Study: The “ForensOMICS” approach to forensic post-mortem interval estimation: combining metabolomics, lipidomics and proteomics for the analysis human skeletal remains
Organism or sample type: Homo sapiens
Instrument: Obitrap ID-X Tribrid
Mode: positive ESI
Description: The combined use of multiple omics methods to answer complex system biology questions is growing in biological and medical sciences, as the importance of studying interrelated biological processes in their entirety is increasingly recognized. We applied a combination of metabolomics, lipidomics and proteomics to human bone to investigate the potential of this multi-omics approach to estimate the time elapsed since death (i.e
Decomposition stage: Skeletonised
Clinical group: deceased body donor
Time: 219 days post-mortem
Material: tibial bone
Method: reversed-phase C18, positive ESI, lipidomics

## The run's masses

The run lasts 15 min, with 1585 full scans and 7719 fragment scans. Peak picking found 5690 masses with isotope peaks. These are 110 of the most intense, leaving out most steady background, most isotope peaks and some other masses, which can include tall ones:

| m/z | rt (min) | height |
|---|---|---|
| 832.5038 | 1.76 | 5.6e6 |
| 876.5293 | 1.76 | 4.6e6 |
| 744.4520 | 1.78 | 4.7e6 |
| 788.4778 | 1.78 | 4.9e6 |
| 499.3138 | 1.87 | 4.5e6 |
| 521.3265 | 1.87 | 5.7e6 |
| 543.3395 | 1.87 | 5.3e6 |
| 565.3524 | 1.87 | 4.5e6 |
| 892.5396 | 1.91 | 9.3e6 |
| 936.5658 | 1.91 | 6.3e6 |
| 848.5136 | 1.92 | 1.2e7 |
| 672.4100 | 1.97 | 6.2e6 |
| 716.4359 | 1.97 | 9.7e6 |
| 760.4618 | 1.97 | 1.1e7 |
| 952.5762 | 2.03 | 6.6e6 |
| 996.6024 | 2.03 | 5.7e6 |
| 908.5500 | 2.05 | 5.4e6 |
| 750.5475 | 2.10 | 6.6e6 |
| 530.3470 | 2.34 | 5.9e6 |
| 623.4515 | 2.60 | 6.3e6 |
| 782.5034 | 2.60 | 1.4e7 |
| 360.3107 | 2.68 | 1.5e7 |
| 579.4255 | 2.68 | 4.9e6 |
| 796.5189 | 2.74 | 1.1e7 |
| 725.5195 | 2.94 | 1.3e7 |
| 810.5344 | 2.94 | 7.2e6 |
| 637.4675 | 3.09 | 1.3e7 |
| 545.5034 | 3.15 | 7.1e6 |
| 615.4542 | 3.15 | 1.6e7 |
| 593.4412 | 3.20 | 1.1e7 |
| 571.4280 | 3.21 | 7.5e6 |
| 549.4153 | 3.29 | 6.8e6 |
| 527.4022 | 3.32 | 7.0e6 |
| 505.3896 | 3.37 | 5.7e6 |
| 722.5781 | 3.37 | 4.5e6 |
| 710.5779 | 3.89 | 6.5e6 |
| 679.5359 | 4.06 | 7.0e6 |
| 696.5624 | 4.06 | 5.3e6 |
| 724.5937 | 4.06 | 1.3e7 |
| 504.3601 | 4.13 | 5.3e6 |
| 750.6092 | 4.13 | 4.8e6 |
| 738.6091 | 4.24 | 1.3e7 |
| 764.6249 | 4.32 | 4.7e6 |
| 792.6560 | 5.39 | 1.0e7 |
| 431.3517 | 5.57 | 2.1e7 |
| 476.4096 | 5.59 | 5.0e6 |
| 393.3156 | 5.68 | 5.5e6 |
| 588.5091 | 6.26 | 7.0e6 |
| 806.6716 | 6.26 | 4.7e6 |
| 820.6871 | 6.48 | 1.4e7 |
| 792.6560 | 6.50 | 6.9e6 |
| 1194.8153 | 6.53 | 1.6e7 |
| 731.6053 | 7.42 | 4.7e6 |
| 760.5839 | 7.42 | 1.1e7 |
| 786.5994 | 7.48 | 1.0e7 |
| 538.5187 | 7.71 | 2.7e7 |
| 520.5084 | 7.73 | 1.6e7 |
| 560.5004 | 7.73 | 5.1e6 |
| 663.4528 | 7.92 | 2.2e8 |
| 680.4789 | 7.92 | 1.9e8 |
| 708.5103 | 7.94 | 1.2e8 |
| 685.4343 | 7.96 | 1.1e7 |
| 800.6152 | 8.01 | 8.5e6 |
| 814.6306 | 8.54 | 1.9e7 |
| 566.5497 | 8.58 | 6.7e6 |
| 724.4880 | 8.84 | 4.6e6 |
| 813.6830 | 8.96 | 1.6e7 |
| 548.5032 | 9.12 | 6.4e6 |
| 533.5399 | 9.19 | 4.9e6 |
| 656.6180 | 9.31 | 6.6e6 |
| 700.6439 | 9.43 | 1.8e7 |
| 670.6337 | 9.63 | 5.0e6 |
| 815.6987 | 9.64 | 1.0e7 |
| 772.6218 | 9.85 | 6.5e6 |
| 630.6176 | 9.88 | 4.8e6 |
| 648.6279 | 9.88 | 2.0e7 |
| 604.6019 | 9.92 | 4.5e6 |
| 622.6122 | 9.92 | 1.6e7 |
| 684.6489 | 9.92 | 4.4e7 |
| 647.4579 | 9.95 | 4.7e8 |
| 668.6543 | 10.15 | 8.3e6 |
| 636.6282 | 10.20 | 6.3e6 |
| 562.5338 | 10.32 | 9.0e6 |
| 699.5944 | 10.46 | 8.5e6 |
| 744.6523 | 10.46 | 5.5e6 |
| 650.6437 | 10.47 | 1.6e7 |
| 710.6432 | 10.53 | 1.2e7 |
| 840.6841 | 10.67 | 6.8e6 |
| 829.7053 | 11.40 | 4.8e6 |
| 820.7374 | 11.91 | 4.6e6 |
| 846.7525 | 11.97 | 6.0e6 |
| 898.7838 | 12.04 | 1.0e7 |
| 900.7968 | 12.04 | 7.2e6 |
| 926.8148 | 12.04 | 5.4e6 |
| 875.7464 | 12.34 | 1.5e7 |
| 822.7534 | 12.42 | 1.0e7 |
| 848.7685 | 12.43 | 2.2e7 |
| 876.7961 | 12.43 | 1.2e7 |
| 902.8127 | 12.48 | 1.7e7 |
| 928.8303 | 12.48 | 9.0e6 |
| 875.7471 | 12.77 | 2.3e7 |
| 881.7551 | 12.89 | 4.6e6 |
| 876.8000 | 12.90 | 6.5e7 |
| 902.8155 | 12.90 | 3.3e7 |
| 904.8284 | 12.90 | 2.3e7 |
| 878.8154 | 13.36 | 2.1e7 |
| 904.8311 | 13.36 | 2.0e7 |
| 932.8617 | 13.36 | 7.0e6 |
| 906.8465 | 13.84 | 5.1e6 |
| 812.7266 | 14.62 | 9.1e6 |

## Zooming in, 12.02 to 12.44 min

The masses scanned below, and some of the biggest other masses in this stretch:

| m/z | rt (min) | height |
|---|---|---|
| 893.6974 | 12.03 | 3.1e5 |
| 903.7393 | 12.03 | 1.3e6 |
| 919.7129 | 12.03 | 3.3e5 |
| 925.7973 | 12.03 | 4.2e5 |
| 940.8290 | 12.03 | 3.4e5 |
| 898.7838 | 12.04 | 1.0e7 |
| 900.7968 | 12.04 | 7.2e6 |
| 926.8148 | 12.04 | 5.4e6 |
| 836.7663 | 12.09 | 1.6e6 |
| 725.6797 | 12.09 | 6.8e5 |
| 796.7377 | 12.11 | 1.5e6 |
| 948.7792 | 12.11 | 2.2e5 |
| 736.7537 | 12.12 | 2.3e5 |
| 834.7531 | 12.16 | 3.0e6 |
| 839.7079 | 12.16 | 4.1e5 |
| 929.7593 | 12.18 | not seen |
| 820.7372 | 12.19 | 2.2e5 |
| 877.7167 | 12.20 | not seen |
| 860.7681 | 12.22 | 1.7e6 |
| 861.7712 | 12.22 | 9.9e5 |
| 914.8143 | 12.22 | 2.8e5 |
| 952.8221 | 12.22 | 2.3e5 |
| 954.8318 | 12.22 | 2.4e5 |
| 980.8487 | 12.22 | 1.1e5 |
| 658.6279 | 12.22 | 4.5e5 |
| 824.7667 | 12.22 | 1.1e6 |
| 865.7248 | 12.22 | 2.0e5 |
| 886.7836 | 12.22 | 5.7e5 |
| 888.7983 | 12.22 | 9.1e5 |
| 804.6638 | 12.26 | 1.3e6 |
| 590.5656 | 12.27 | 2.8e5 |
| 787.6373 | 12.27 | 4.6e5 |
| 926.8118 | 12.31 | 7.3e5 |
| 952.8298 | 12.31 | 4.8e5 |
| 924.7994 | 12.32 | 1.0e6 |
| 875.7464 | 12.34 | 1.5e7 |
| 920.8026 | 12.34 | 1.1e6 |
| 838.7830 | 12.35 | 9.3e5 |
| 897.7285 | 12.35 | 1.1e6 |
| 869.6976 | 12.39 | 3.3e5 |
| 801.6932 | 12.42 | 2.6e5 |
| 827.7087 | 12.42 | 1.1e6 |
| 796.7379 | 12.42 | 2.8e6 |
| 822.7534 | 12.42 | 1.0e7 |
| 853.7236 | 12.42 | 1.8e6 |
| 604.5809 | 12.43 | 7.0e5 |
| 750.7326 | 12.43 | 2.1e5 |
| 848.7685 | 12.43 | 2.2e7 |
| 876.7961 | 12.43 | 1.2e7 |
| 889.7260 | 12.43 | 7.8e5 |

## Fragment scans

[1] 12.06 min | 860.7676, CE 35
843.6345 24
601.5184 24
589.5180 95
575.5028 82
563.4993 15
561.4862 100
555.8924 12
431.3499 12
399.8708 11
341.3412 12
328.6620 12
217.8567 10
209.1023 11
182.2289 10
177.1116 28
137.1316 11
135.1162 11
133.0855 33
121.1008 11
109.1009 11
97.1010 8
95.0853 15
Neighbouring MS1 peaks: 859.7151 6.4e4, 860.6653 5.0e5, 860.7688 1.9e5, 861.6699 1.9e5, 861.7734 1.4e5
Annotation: Likely formula C54H98O6 ([M+NH4]+, ion C54H102NO6+).
Peak assignments: 601.5184 C39H69O4+; 589.5180 C38H69O4+; 575.5028 C37H67O4+; 561.4862 C36H65O4+; 431.3499 C28H47O3+; 341.3412 C22H45O2+; 209.1023 C8H17O6+; 137.1316 C10H17+; 135.1162 C10H15+; 121.1008 C9H13+; 109.1009 C8H13+; 97.1010 C7H13+; 95.0853 C7H11+

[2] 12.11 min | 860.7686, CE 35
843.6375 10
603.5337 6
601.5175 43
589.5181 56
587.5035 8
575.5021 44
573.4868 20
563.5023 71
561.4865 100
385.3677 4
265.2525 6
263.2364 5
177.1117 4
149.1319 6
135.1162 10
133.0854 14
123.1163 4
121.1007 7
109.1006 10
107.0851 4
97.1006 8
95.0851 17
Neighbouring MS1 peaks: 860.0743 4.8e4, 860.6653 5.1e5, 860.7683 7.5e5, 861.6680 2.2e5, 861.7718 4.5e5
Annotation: [M+NH4]+ of TG 51:3, C54H98O6 (rule-based lipid annotation).
Peak assignments: 603.5337 C39H71O4+; 601.5175 C39H69O4+; 589.5181 C38H69O4+; 587.5035 C38H67O4+; 575.5021 C37H67O4+; 573.4868 C37H65O4+; 563.5023 C36H67O4+; 561.4865 C36H65O4+; 385.3677 C24H49O3+; 265.2525 C18H33O+; 263.2364 C18H31O+; 149.1319 C11H17+; 135.1162 C10H15+; 123.1163 C9H15+; 121.1007 C9H13+; 109.1006 C8H13+; 107.0851 C8H11+; 97.1006 C7H13+; 95.0851 C7H11+

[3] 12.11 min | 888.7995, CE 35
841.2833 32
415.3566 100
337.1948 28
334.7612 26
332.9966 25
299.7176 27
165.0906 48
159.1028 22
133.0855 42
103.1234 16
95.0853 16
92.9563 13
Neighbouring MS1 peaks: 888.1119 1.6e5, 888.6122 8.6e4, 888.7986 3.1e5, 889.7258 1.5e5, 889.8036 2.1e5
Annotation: Best ion formula, uncertain: C56H106NO6+. Likely class: Glycerolipids.
Peak assignments: 415.3566 C28H47O2+; 165.0906 C10H13O2+; 159.1028 C11H13N+•; 95.0853 C7H11+

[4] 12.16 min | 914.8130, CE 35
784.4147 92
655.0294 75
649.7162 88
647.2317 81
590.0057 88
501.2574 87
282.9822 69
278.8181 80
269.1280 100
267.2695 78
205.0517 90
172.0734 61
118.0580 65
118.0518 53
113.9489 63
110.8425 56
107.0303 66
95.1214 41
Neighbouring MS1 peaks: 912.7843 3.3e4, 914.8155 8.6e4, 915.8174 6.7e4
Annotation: Best ion formula, uncertain: C58H108NO6+. This scan alone may not settle the call. Some main peaks are unassigned, so the spectrum may be mixed.

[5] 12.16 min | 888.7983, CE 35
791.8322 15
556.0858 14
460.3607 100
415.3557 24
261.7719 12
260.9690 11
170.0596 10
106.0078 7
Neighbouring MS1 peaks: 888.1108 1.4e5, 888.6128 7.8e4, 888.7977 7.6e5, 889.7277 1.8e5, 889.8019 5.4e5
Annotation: Best ion formula, uncertain: C56H106NO6+. Likely class: Glycerolipids. This scan alone may not settle the call.
Peak assignments: 460.3607 C25H50NO6+; 415.3557 C28H47O2+; 170.0596 C11H8NO+

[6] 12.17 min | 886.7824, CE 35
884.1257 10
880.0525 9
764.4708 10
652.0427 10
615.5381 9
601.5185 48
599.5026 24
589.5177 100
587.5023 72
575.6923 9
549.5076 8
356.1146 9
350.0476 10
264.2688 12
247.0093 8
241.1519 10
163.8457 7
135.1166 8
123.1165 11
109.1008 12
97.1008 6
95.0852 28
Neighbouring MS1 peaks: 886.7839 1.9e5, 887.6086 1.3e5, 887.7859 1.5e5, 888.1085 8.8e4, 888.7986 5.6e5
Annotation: [M+NH4]+ of TG 53:4, C56H100O6 (rule-based lipid annotation).
Peak assignments: 601.5185 C39H69O4+; 599.5026 C39H67O4+; 589.5177 C38H69O4+; 587.5023 C38H67O4+; 264.2688 C18H34N+; 135.1166 C10H15+; 123.1165 C9H15+; 109.1008 C8H13+; 97.1008 C7H13+; 95.0852 C7H11+

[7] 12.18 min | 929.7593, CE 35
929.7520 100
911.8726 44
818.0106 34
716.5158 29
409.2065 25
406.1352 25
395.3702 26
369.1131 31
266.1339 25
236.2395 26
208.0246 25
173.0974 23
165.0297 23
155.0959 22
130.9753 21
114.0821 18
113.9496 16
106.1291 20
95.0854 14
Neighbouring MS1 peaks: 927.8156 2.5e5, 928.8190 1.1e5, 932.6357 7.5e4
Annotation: Best ion formula, uncertain: C59H102NaO6+. This scan alone may not settle the call.

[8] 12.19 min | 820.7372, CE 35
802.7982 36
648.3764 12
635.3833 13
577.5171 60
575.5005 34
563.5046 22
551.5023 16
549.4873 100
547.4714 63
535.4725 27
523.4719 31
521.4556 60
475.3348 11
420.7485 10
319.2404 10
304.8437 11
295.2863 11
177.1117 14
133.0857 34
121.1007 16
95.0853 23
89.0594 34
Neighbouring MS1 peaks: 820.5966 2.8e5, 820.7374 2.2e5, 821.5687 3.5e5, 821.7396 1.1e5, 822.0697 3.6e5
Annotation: Best ion formula, uncertain: C51H98NO6+.
Peak assignments: 577.5171 C37H69O4+; 575.5005 C37H67O4+; 551.5023 C35H67O4+; 549.4873 C35H65O4+; 547.4714 C35H63O4+; 523.4719 C33H63O4+; 521.4556 C33H61O4+; 319.2404 C24H31+; 121.1007 C9H13+; 95.0853 C7H11+

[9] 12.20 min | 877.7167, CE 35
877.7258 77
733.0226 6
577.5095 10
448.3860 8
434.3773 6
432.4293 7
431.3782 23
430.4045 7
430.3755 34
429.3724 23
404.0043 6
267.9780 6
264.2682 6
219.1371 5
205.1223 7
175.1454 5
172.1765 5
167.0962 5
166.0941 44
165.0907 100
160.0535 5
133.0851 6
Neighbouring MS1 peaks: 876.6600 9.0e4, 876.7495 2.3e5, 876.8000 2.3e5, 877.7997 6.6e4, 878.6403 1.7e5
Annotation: Fragments with one fitting formula: 165.0907 C10H13O2+.

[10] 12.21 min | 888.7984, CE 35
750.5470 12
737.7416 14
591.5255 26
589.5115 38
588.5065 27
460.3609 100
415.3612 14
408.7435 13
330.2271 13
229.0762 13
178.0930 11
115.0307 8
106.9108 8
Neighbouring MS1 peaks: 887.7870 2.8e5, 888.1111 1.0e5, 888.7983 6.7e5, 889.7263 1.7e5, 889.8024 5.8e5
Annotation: Best ion formula, uncertain: C56H106NO6+.

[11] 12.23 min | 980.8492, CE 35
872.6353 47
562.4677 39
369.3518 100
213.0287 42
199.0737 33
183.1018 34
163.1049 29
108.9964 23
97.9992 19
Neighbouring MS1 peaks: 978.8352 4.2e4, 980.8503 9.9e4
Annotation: Best ion formula, uncertain: C63H112NO6+. The selected precursor is its M+2 isotope peak.

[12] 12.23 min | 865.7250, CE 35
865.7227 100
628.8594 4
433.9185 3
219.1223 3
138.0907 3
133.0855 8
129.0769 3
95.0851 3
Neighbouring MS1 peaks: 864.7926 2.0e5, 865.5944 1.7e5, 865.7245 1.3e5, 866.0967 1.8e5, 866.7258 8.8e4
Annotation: Elutes with scan 2, and the two masses fit one molecule, C54H98O6, as [M+NH4]+ there and [M+Na]+ here. So this ion is probably C54H98NaO6+.
Peak assignments: 865.7227 precursor; 219.1223 C10H19O5+; 95.0851 C7H11+

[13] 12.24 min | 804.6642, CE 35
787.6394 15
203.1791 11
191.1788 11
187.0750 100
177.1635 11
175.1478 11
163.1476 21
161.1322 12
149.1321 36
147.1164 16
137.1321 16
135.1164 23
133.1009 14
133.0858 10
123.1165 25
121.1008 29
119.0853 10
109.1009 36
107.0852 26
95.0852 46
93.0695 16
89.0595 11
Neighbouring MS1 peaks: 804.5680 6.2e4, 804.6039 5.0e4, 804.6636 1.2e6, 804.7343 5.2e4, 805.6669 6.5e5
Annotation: Likely formula C56H82O2 ([M+NH4]+, ion C56H86NO2+).
Peak assignments: 203.1791 C15H23+; 191.1788 C14H23+; 187.0750 C12H11O2+; 177.1635 C13H21+; 175.1478 C13H19+; 163.1476 C12H19+; 161.1322 C12H17+; 149.1321 C11H17+; 147.1164 C11H15+; 137.1321 C10H17+; 135.1164 C10H15+; 123.1165 C9H15+; 121.1008 C9H13+; 119.0853 C9H11+; 109.1009 C8H13+; 107.0852 C8H11+; 95.0852 C7H11+; 93.0695 C7H9+

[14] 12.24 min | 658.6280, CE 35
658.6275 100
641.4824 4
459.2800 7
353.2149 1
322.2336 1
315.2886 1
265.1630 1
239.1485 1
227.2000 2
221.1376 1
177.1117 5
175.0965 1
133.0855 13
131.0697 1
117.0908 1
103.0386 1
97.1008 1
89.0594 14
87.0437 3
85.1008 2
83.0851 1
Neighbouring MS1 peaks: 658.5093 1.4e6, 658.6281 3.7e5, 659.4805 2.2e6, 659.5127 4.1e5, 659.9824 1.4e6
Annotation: Fragments with one fitting formula: 131.0697 C6H11O3+, 117.0908 C6H13O2+, 103.0386 C4H7O3+, 89.0594 C4H9O2+, 87.0437 C4H7O2+, 85.1008 C6H13+. Possible markers: 89.0594 (polyethylene glycol unit). The spectrum may be mixed.

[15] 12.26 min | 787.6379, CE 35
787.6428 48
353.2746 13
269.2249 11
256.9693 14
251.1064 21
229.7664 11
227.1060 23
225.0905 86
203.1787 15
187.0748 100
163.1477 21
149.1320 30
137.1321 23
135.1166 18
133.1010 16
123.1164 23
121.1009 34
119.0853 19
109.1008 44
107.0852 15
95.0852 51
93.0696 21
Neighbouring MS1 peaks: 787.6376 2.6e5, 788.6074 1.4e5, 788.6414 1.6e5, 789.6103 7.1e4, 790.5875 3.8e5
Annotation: Appears at about the same time as scan 13, and together they fit one molecule, C56H82O2, as [M+NH4]+ there and [M+H]+ here. The ion is then C56H83O2+.
Candidates for C56H82O2 [M+H]+, with the chance of each: CC(=CCCC(C)=CCCC(C)=CCCC(C)=CCC1=C(C)C(=O)c2ccccc2C1=O)CCC=C(C)CCC=C(C)CCC=C(C)CCC=C(C)CCCC(C)C (in silico) (0.10); CCC(C)=CCCC(C)=CCCC(C)=CCCC(C)=CCCC(C)=CCCC(C)=CCCC(C)=CCC(C)CCCC(C)=CCC1=C(C)C(=O)c2ccccc2C1=O (0.04); something else (0.86)
Peak assignments: 787.6428 precursor; 269.2249 C20H29+; 251.1064 C17H15O2+; 227.1060 C15H15O2+; 225.0905 C15H13O2+; 203.1787 C15H23+; 187.0748 C12H11O2+; 163.1477 C12H19+; 149.1320 C11H17+; 137.1321 C10H17+; 135.1166 C10H15+; 123.1164 C9H15+; 121.1009 C9H13+; 119.0853 C9H11+; 109.1008 C8H13+; 107.0852 C8H11+; 95.0852 C7H11+; 93.0696 C7H9+

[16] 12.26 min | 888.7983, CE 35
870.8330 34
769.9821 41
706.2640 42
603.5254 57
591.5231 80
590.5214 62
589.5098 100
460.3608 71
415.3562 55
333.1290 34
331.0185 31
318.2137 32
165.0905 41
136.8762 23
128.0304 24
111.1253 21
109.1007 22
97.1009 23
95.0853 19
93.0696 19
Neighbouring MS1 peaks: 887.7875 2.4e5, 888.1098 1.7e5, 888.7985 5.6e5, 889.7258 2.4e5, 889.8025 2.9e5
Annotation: Best ion formula, uncertain: C56H106NO6+.

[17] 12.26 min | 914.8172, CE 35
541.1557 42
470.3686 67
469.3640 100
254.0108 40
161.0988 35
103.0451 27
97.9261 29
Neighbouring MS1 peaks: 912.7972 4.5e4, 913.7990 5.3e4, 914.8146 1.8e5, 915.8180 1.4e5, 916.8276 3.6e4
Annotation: Best ion formula, uncertain: C58H108NO6+. This scan alone may not settle the call.

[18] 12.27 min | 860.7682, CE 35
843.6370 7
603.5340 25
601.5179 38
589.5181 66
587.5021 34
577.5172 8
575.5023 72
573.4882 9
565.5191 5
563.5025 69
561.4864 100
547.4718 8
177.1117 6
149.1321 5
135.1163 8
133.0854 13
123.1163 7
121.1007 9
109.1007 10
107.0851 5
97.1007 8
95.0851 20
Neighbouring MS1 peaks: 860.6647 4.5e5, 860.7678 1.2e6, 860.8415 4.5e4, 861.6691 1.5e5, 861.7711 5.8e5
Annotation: [M+NH4]+ of TG 51:3, C54H98O6 (rule-based lipid annotation). Sum composition; the individual chains are not resolved.
Peak assignments: 603.5340 C39H71O4+; 601.5179 C39H69O4+; 589.5181 C38H69O4+; 587.5021 C38H67O4+; 577.5172 C37H69O4+; 575.5023 C37H67O4+; 565.5191 C36H69O4+; 563.5025 C36H67O4+; 561.4864 C36H65O4+; 547.4718 C35H63O4+; 149.1321 C11H17+; 135.1163 C10H15+; 123.1163 C9H15+; 121.1007 C9H13+; 109.1007 C8H13+; 107.0851 C8H11+; 97.1007 C7H13+; 95.0851 C7H11+

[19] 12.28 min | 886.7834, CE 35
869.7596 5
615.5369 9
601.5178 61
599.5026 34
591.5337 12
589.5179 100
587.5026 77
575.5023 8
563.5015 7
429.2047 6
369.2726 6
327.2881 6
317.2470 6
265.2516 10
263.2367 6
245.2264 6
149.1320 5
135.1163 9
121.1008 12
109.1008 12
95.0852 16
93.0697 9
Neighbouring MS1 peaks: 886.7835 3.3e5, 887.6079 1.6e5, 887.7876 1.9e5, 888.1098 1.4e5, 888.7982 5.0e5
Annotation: Level 3: TG 53:4 | C56H100O6 | [M+NH4]+. Sum composition; the individual chains are not resolved.
Peak assignments: 869.7596 C56H101O6+; 601.5178 C39H69O4+; 599.5026 C39H67O4+; 591.5337 C38H71O4+; 589.5179 C38H69O4+; 587.5026 C38H67O4+; 575.5023 C37H67O4+; 563.5015 C36H67O4+; 327.2881 C20H39O3+; 317.2470 C21H33O2+; 265.2516 C18H33O+; 263.2367 C18H31O+; 245.2264 C18H29+; 149.1320 C11H17+; 135.1163 C10H15+; 121.1008 C9H13+; 109.1008 C8H13+; 95.0852 C7H11+; 93.0697 C7H9+

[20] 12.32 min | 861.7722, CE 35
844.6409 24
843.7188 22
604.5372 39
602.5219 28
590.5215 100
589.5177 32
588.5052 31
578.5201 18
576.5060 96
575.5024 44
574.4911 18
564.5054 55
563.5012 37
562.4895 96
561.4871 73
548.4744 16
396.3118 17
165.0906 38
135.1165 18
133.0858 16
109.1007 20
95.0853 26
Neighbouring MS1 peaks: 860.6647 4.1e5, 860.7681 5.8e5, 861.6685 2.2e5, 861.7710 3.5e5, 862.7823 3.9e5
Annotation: The ion is C54H102NO6+. The selected precursor is its M+1 isotope peak.

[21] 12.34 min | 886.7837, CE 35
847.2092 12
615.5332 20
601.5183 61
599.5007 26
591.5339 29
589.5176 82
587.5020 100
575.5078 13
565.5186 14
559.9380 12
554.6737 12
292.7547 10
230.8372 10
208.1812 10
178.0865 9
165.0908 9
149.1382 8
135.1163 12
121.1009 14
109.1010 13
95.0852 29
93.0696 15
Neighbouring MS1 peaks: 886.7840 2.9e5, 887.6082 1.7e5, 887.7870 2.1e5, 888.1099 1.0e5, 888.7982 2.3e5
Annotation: triacylglycerol; TG 53:4; C56H100O6; [M+NH4]+.
Peak assignments: 615.5332 C40H71O4+; 601.5183 C39H69O4+; 599.5007 C39H67O4+; 591.5339 C38H71O4+; 589.5176 C38H69O4+; 587.5020 C38H67O4+; 565.5186 C36H69O4+; 178.0865 C10H12NO2+; 165.0908 C10H13O2+; 135.1163 C10H15+; 121.1009 C9H13+; 109.1010 C8H13+; 95.0852 C7H11+; 93.0696 C7H9+

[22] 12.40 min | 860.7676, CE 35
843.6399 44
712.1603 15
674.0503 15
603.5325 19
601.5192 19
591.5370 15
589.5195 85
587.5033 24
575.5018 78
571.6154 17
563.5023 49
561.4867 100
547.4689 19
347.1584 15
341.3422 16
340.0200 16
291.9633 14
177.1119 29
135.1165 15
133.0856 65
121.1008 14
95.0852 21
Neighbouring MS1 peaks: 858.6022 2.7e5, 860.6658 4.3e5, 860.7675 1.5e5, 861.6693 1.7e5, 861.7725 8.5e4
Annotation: Likely formula C54H98O6 ([M+NH4]+, ion C54H102NO6+).
Peak assignments: 603.5325 C39H71O4+; 601.5192 C39H69O4+; 587.5033 C38H67O4+; 575.5018 C37H67O4+; 571.6154 C41H79+; 563.5023 C36H67O4+; 561.4867 C36H65O4+; 547.4689 C35H63O4+; 135.1165 C10H15+; 121.1008 C9H13+; 95.0852 C7H11+

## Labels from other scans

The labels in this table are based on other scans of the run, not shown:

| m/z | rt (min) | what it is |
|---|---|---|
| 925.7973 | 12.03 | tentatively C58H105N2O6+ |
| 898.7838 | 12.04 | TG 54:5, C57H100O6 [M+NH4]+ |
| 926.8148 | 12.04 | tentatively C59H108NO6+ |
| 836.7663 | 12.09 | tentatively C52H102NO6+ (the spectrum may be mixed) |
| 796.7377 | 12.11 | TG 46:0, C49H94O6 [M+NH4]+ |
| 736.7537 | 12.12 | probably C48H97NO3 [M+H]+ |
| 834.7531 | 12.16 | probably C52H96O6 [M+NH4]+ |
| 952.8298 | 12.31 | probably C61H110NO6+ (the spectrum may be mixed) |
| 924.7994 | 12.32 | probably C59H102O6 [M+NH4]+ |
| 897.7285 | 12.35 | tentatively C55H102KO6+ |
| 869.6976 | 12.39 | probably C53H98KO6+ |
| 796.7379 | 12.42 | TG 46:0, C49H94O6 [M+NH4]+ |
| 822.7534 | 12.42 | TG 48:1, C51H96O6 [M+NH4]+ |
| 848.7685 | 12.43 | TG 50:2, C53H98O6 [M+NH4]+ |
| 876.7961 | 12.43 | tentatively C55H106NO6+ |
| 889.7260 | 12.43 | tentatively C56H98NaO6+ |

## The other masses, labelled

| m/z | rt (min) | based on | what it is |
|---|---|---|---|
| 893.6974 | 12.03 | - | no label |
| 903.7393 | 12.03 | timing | probably [M+Na]+ of the molecule that gives 898.7838 (TG 54:5) |
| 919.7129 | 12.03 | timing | probably [M+K]+ of the molecule that gives 898.7838 (TG 54:5) |
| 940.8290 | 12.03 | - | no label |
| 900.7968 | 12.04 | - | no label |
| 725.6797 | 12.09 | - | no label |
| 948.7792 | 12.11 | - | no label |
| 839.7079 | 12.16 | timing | probably [M+Na]+ of the molecule that gives 834.7531 (C52H96O6) |
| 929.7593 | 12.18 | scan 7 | tentatively C59H102NaO6+ (not in the survey scan, so doubtful) |
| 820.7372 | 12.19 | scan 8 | tentatively C51H98NO6+ |
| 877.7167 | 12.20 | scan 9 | no label |
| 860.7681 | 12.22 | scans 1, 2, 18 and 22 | TG 51:3, C54H98O6 [M+NH4]+ |
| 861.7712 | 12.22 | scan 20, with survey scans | probably an isotope peak of 860.7681 |
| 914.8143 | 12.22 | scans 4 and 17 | tentatively C58H108NO6+ (the spectrum may be mixed) |
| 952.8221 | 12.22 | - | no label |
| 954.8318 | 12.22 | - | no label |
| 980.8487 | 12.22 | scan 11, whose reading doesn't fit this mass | no label |
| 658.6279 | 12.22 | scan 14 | no label |
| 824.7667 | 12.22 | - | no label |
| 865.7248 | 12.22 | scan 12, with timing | probably [M+Na]+ of the molecule that gives 860.7681 (TG 51:3) |
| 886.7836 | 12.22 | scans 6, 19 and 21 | TG 53:4, C56H100O6 [M+NH4]+ |
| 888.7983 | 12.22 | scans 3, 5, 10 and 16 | tentatively C56H106NO6+ |
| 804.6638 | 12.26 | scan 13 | probably C56H82O2 [M+NH4]+ |
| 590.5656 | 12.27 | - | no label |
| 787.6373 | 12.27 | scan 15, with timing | probably [M+H]+ of the molecule that gives 804.6638 (C56H82O2) |
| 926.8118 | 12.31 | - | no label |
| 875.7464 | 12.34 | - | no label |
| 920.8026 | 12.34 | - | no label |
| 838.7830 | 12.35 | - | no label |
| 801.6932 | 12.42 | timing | probably [M+Na]+ of the molecule that gives 796.7379 (TG 46:0) |
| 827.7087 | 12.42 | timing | probably [M+Na]+ of the molecule that gives 822.7534 (TG 48:1) |
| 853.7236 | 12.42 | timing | probably [M+Na]+ of the molecule that gives 848.7685 (TG 50:2) |
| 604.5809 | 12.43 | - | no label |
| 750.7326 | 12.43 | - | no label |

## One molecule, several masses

- At 12.04 min, 3 masses probably come from one molecule, TG 54:5 (C57H100O6): 898.7838 [M+NH4]+, 903.7393 [M+Na]+ and 919.7129 [M+K]+.
- At 12.16 min, 2 masses probably come from one molecule, C52H96O6: 834.7531 [M+NH4]+ and 839.7079 [M+Na]+.
- At 12.22 min, 2 masses probably come from one molecule, TG 51:3 (C54H98O6): 860.7681 [M+NH4]+ and 865.7248 [M+Na]+.
- At 12.26 min, 2 masses probably come from one molecule, C56H82O2: 804.6638 [M+NH4]+ and 787.6373 [M+H]+.
- At 12.42 min, 2 masses probably come from one molecule, TG 48:1 (C51H96O6): 822.7534 [M+NH4]+ and 827.7087 [M+Na]+.
- At 12.42 min, 2 masses probably come from one molecule, TG 46:0 (C49H94O6): 796.7379 [M+NH4]+ and 801.6932 [M+Na]+.
- At 12.43 min, 2 masses probably come from one molecule, TG 50:2 (C53H98O6): 848.7685 [M+NH4]+ and 853.7236 [M+Na]+.